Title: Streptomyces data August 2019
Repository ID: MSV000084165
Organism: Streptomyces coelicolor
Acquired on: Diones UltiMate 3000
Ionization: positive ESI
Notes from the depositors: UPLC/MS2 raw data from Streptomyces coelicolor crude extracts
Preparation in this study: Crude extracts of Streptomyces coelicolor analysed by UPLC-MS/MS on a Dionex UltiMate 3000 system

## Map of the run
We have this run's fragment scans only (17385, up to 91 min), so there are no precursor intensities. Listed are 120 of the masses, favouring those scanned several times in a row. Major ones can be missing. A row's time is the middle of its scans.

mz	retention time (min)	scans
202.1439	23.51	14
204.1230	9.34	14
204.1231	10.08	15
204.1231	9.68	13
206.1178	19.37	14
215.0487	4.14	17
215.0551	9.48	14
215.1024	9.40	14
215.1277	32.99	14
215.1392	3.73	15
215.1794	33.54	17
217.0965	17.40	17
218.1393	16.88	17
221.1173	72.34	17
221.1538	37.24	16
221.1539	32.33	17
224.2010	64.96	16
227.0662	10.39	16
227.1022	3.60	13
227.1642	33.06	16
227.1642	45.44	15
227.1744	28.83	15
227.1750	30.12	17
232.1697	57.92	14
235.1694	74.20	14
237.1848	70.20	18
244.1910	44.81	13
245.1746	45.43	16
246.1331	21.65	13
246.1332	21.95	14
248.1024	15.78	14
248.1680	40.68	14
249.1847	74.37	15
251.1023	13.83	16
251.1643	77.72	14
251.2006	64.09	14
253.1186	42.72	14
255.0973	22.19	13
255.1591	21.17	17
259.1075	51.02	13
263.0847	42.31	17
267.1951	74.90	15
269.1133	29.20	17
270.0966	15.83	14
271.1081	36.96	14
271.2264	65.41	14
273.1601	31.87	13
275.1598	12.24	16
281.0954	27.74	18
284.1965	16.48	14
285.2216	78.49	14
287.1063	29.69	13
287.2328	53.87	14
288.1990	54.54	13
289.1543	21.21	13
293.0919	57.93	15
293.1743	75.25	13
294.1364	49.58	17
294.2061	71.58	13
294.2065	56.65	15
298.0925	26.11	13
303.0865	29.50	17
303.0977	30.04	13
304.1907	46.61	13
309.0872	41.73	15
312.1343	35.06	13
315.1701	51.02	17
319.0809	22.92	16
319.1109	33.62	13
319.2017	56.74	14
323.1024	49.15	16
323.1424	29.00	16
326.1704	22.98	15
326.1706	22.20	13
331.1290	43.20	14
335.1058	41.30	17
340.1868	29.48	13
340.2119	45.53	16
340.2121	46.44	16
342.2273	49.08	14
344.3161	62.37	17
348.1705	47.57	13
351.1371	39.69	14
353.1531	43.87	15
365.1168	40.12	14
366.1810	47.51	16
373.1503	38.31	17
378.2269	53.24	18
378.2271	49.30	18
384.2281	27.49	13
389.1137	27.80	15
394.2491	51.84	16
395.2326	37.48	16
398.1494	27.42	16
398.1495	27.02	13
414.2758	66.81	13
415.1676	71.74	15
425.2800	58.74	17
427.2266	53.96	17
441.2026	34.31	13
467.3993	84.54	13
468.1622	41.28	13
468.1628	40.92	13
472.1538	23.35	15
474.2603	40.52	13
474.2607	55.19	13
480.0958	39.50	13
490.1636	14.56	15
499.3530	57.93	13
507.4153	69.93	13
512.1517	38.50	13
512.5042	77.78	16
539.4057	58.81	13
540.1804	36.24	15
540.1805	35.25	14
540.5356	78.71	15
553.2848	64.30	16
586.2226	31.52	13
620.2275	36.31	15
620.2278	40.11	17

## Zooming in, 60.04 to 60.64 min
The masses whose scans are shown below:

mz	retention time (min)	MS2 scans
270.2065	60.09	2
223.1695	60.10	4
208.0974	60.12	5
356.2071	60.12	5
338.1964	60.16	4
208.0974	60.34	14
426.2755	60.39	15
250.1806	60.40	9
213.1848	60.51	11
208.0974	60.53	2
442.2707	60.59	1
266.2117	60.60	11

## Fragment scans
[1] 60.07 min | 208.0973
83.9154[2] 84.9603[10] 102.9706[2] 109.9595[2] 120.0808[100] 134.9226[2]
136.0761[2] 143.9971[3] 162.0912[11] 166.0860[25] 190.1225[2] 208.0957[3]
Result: Tentatively N-acetylphenylalanine, CC(=O)NC(Cc1ccccc1)C(=O)O (C11H13NO3, [M+H]+). Estimated probability 0.61. Class: Carboxylic acids and derivatives.
Chance of each structure for C11H13NO3 [M+H]+: 0.61 N-acetylphenylalanine, CC(=O)NC(Cc1ccccc1)C(=O)O | 0.39 something else
Annotated peaks: 120.0808 C8H10N+ | 162.0912 C10H12NO+ | 166.0860 C9H12NO2+ | 208.0957 precursor

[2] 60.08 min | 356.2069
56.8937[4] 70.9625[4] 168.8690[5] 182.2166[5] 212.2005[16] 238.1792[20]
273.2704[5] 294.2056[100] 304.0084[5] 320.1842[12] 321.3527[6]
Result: C18H30NO6+; most likely C18H29NO6 as [M+H]+. No structure assigned. Estimated probability 0.78.
Annotated peaks: 212.2005 C13H26NO+ | 238.1792 C14H24NO2+ | 294.2056 C17H28NO3+ | 320.1842 C18H26NO4+

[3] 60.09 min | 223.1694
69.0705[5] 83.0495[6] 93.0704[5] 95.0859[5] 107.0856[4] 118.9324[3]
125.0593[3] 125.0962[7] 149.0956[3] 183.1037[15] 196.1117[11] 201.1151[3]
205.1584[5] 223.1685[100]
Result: C14H23O2+; most likely C14H22O2 as [M+H]+. No structure assigned. Estimated probability 0.88.
Annotated peaks: 69.0705 C5H9+ | 83.0495 C5H7O+ | 93.0704 C7H9+ | 95.0859 C7H11+ | 107.0856 C8H11+ | 125.0593 C7H9O2+ | 125.0962 C8H13O+ | 149.0956 C10H13O+ | 205.1584 C14H21O+ | 223.1685 precursor

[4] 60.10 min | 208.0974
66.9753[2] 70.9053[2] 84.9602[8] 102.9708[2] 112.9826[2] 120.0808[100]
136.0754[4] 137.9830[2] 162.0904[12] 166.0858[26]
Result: Tentatively N-acetylphenylalanine, CC(=O)NC(Cc1ccccc1)C(=O)O (C11H13NO3, [M+H]+). Estimated probability 0.61. Class: Carboxylic acids and derivatives.
Chance of each structure for C11H13NO3 [M+H]+: 0.61 N-acetylphenylalanine, CC(=O)NC(Cc1ccccc1)C(=O)O | 0.39 something else
Annotated peaks: 120.0808 C8H10N+ | 136.0754 C8H10NO+ | 162.0904 C10H12NO+ | 166.0858 C9H12NO2+

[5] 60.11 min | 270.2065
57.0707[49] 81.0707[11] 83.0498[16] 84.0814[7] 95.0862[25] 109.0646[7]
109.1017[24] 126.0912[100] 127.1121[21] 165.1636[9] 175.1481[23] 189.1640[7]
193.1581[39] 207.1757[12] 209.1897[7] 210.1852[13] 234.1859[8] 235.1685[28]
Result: C15H28NO3+; most likely C15H27NO3 as [M+H]+. No structure assigned. Estimated probability 0.72.
Annotated peaks: 57.0707 C4H9+ | 81.0707 C6H9+ | 83.0498 C5H7O+ | 84.0814 C5H10N+ | 95.0862 C7H11+ | 109.0646 C7H9O+ | 109.1017 C8H13+ | 126.0912 C7H12NO+ | 127.1121 C8H15O+ | 165.1636 C12H21+ | 175.1481 C13H19+ | 189.1640 C14H21+ | 193.1581 C13H21O+ | 207.1757 C14H23O+ | 209.1897 C14H25O+ | 210.1852 C13H24NO+ | 234.1859 C15H24NO+ | 235.1685 C15H23O2+

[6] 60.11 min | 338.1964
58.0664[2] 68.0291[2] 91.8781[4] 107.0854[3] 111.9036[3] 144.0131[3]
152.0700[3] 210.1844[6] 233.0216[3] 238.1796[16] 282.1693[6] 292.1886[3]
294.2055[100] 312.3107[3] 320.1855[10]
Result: Composition C18H28NO5+; not identified further. Estimated probability 1.00.
Annotated peaks: 210.1844 C13H24NO+ | 238.1796 C14H24NO2+ | 282.1693 C15H24NO4+ | 294.2055 C17H28NO3+ | 320.1855 C18H26NO4+

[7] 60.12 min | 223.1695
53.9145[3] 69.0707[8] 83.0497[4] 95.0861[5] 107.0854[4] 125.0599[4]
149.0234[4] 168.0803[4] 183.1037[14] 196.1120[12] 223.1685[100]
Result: C14H23O2+; most likely C14H22O2 as [M+H]+. No structure assigned.

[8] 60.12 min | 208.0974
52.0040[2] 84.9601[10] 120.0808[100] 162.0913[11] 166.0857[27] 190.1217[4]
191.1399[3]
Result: Tentatively N-acetylphenylalanine, CC(=O)NC(Cc1ccccc1)C(=O)O (C11H13NO3, [M+H]+). Estimated probability 0.61. Class: Carboxylic acids and derivatives.
Chance of each structure for C11H13NO3 [M+H]+: 0.61 N-acetylphenylalanine, CC(=O)NC(Cc1ccccc1)C(=O)O | 0.39 something else
Annotated peaks: 120.0808 C8H10N+ | 162.0913 C10H12NO+ | 166.0857 C9H12NO2+

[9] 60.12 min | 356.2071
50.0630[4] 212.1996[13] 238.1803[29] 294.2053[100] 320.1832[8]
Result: C18H30NO6+; most likely C18H29NO6 as [M+H]+. No structure assigned. Estimated probability 0.80.
Annotated peaks: 212.1996 C13H26NO+ | 238.1803 C14H24NO2+ | 294.2053 C17H28NO3+ | 320.1832 C18H26NO4+

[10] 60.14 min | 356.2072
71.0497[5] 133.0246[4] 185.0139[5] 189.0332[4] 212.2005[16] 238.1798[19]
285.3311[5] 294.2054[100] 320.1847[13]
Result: C18H30NO6+; most likely C18H29NO6 as [M+H]+. No structure assigned. Estimated probability 0.79.
Annotated peaks: 71.0497 C4H7O+ | 212.2005 C13H26NO+ | 238.1798 C14H24NO2+ | 294.2054 C17H28NO3+ | 320.1847 C18H26NO4+

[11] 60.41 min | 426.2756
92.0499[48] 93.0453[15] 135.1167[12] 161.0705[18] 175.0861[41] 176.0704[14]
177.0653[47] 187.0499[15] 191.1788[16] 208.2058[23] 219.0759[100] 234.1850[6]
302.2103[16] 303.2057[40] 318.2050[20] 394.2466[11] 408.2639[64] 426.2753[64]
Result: Neutral losses: H2O to 408.2639, CH4O to 394.2466. Candidate ion formulas, none certain: C25H36N3O3+ 0.79. The first would be C25H35N3O3 as [M+H]+. Assuming C25H36N3O3+: fragments: 408.2639 C25H34N3O2+, 394.2466 C24H32N3O2+, 318.2050 C19H28NO3+, 303.2057 C18H27N2O2+, 302.2103 C19H28NO2+, 234.1850 C15H24NO+, 219.0759 C11H11N2O3+, 208.2058 C14H26N+, 191.1788 C14H23+, 187.0499 C10H7N2O2+, 177.0653 C9H9N2O2+, 176.0704 C10H10NO2+, 175.0861 C10H11N2O+, 161.0705 C9H9N2O+, 135.1167 C10H15+, 93.0453 C5H5N2+, 92.0499 C6H6N+.

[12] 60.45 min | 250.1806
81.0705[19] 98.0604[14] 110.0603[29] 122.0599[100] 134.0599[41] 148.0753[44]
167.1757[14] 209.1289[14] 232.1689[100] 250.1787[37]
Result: C15H24NO2+; most likely C15H23NO2 as [M+H]+. No structure assigned. Estimated probability 0.90.
Annotated peaks: 81.0705 C6H9+ | 98.0604 C5H8NO+ | 110.0603 C6H8NO+ | 122.0599 C7H8NO+ | 134.0599 C8H8NO+ | 148.0753 C9H10NO+ | 232.1689 C15H22NO+ | 250.1787 precursor

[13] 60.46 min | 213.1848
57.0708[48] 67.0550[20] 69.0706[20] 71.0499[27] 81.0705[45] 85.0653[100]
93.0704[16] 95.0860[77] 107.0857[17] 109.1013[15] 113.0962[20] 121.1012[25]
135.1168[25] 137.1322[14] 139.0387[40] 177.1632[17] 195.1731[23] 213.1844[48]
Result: C13H25O2+; most likely C13H24O2 as [M+H]+. No structure assigned. Estimated probability 0.88.
Chance of each structure for C13H24O2 [M+H]+: 0.07 CCCCC(=O)CCCCCCC(C)=O (in silico) | 0.93 something else
Annotated peaks: 57.0708 C4H9+ | 67.0550 C5H7+ | 69.0706 C5H9+ | 71.0499 C4H7O+ | 81.0705 C6H9+ | 85.0653 C5H9O+ | 93.0704 C7H9+ | 95.0860 C7H11+ | 107.0857 C8H11+ | 109.1013 C8H13+ | 113.0962 C7H13O+ | 135.1168 C10H15+ | 137.1322 C10H17+ | 177.1632 C13H21+ | 195.1731 C13H23O+ | 213.1844 precursor

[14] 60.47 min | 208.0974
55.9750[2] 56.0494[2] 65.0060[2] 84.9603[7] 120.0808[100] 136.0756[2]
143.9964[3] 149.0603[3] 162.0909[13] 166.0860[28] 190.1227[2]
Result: Neutral formula C11H13NO3 ([M+H]+); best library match N-acetylphenylalanine, SMILES CC(=O)NC(Cc1ccccc1)C(=O)O. Compound class: Organic acids and derivatives / Carboxylic acids and derivatives.
Annotated peaks: 120.0808 C8H10N+ phenylalanine immonium | 149.0603 C9H9O2+ (piece *C(Cc1ccccc1)C(=O)O) | 162.0909 C10H12NO+ | 166.0860 C9H12NO2+

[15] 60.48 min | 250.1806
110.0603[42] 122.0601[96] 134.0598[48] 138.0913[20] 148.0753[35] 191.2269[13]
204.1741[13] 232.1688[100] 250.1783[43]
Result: C15H24NO2+; most likely C15H23NO2 as [M+H]+. No structure assigned. Estimated probability 0.91.
Annotated peaks: 110.0603 C6H8NO+ | 122.0601 C7H8NO+ | 134.0598 C8H8NO+ | 138.0913 C8H12NO+ | 148.0753 C9H10NO+ | 204.1741 C14H22N+ | 232.1688 C15H22NO+ | 250.1783 precursor

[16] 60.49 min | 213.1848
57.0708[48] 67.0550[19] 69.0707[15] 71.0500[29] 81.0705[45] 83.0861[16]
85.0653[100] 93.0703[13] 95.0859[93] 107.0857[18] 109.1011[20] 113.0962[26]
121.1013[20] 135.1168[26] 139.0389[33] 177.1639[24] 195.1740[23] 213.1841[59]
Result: C13H25O2+; most likely C13H24O2 as [M+H]+. No structure assigned. Estimated probability 0.88.
Chance of each structure for C13H24O2 [M+H]+: 0.07 CCCCC(=O)CCCCCCC(C)=O (in silico) | 0.93 something else
Annotated peaks: 57.0708 C4H9+ | 67.0550 C5H7+ | 69.0707 C5H9+ | 71.0500 C4H7O+ | 81.0705 C6H9+ | 83.0861 C6H11+ | 85.0653 C5H9O+ | 93.0703 C7H9+ | 95.0859 C7H11+ | 107.0857 C8H11+ | 109.1011 C8H13+ | 113.0962 C7H13O+ | 135.1168 C10H15+ | 177.1639 C13H21+ | 195.1740 C13H23O+ | 213.1841 precursor

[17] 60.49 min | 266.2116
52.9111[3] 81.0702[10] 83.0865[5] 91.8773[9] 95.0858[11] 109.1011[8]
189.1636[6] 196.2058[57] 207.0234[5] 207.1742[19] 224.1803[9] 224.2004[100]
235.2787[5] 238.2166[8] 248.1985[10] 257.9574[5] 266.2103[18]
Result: Composition C16H28NO2+; not identified further. Estimated probability 0.99.
Annotated peaks: 81.0702 C6H9+ | 83.0865 C6H11+ | 95.0858 C7H11+ | 109.1011 C8H13+ | 189.1636 C14H21+ | 196.2058 C13H26N+ | 207.1742 C14H23O+ | 224.2004 C14H26NO+ | 238.2166 C15H28NO+ | 248.1985 C16H26NO+ | 266.2103 precursor

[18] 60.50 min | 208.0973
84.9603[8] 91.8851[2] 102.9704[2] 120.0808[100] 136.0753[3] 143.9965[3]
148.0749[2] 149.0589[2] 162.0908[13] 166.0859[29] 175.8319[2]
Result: Putatively N-acetylphenylalanine (C11H13NO3, [M+H]+): CC(=O)NC(Cc1ccccc1)C(=O)O Isomers are not excluded. Compound class: Organic acids and derivatives / Carboxylic acids and derivatives.
Annotated peaks: 120.0808 C8H10N+ phenylalanine immonium | 149.0589 C9H9O2+ (piece *C(Cc1ccccc1)C(=O)O) | 162.0908 C10H12NO+ | 166.0859 C9H12NO2+

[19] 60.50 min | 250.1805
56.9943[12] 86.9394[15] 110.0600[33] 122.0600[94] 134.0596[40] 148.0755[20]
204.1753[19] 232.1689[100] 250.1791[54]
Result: C15H24NO2+; most likely C15H23NO2 as [M+H]+. No structure assigned. Estimated probability 0.94.
Annotated peaks: 110.0600 C6H8NO+ | 122.0600 C7H8NO+ | 134.0596 C8H8NO+ | 148.0755 C9H10NO+ | 204.1753 C14H22N+ | 232.1689 C15H22NO+ | 250.1791 precursor

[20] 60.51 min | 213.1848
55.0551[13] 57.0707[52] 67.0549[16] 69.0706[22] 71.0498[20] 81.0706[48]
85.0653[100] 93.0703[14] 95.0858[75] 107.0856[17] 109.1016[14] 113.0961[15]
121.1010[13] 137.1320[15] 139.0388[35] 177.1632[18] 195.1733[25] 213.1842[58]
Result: C13H25O2+; most likely C13H24O2 as [M+H]+. No structure assigned. Estimated probability 0.88.
Chance of each structure for C13H24O2 [M+H]+: 0.07 CCCCC(=O)CCCCCCC(C)=O (in silico) | 0.93 something else
Annotated peaks: 55.0551 C4H7+ | 57.0707 C4H9+ | 67.0549 C5H7+ | 69.0706 C5H9+ | 71.0498 C4H7O+ | 81.0706 C6H9+ | 85.0653 C5H9O+ | 93.0703 C7H9+ | 95.0858 C7H11+ | 107.0856 C8H11+ | 109.1016 C8H13+ | 113.0961 C7H13O+ | 137.1320 C10H17+ | 177.1632 C13H21+ | 195.1733 C13H23O+ | 213.1842 precursor

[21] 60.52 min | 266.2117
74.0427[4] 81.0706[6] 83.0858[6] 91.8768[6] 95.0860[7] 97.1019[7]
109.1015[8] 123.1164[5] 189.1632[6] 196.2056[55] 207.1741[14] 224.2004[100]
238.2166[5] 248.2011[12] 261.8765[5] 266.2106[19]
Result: Composition C16H28NO2+; not identified further. Estimated probability 0.99.
Annotated peaks: 81.0706 C6H9+ | 83.0858 C6H11+ | 95.0860 C7H11+ | 97.1019 C7H13+ | 109.1015 C8H13+ | 123.1164 C9H15+ | 189.1632 C14H21+ | 196.2056 C13H26N+ | 207.1741 C14H23O+ | 224.2004 C14H26NO+ | 238.2166 C15H28NO+ | 248.2011 C16H26NO+ | 266.2106 precursor

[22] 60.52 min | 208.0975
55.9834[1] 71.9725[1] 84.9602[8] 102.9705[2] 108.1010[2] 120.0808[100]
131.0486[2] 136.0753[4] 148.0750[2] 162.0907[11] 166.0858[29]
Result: Neutral formula C11H13NO3 ([M+H]+); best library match N-acetylphenylalanine, SMILES c1ccccc1CC(NC(C)=O)C(=O)O. Class: Organic acids and derivatives > Carboxylic acids and derivatives.
Annotated peaks: 120.0808 C8H10N+ phenylalanine immonium | 131.0486 C9H7O+ | 162.0907 C10H12NO+ | 166.0858 C9H12NO2+

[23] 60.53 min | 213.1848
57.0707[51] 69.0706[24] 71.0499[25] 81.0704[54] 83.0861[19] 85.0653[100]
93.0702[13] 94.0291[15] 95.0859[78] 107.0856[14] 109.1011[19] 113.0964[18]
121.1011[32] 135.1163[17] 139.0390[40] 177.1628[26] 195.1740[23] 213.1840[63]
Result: Composition C13H25O2+; not identified further. Estimated probability 1.00.
Annotated peaks: 57.0707 C4H9+ | 69.0706 C5H9+ | 71.0499 C4H7O+ | 81.0704 C6H9+ | 83.0861 C6H11+ | 85.0653 C5H9O+ | 93.0702 C7H9+ | 95.0859 C7H11+ | 107.0856 C8H11+ | 109.1011 C8H13+ | 113.0964 C7H13O+ | 135.1163 C10H15+ | 177.1628 C13H21+ | 195.1740 C13H23O+ | 213.1840 precursor

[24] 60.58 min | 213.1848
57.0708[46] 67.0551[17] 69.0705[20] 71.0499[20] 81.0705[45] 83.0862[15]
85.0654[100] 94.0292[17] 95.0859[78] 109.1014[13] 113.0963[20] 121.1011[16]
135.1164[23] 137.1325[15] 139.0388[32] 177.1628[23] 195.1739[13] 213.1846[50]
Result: C13H25O2+; most likely C13H24O2 as [M+H]+. No structure assigned. Estimated probability 0.88.
Annotated peaks: 57.0708 C4H9+ | 67.0551 C5H7+ | 69.0705 C5H9+ | 71.0499 C4H7O+ | 81.0705 C6H9+ | 83.0862 C6H11+ | 85.0654 C5H9O+ | 95.0859 C7H11+ | 109.1014 C8H13+ | 113.0963 C7H13O+ | 135.1164 C10H15+ | 137.1325 C10H17+ | 177.1628 C13H21+ | 195.1739 C13H23O+ | 213.1846 precursor

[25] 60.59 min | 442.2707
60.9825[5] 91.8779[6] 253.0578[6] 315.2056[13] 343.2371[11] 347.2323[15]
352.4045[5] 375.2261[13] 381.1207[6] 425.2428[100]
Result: Tentative composition C25H36N3O4+. Estimated probability 0.90.
Annotated peaks: 315.2056 C19H27N2O2+ | 343.2371 C21H31N2O2+ | 347.2323 C20H31N2O3+ | 375.2261 C21H31N2O4+ | 425.2428 C25H33N2O4+

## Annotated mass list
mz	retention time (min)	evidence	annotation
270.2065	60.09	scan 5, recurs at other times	probably C15H27NO3 [M+H]+ (perhaps background, or a peak's tail)
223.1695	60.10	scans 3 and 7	probably C14H22O2 [M+H]+
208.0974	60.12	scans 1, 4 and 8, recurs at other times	tentatively N-acetylphenylalanine, C11H13NO3 [M+H]+ (perhaps background, or a peak's tail)
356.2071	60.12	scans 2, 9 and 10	probably C18H29NO6 [M+H]+
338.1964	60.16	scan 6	C18H28NO5+
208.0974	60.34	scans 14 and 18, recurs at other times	putatively N-acetylphenylalanine, C11H13NO3 [M+H]+ (perhaps background, or a peak's tail)
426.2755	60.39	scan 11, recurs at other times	no label (perhaps background, or a peak's tail)
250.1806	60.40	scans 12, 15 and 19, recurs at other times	probably C15H23NO2 [M+H]+ (perhaps background, or a peak's tail)
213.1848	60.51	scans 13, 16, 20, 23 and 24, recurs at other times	probably C13H24O2 [M+H]+ (perhaps background, or a peak's tail)
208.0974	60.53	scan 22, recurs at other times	putatively N-acetylphenylalanine, C11H13NO3 [M+H]+ (perhaps background, or a peak's tail)
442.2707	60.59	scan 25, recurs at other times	tentatively C25H36N3O4+ (perhaps background, or a peak's tail)
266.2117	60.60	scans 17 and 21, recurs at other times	C16H28NO2+ (perhaps background, or a peak's tail)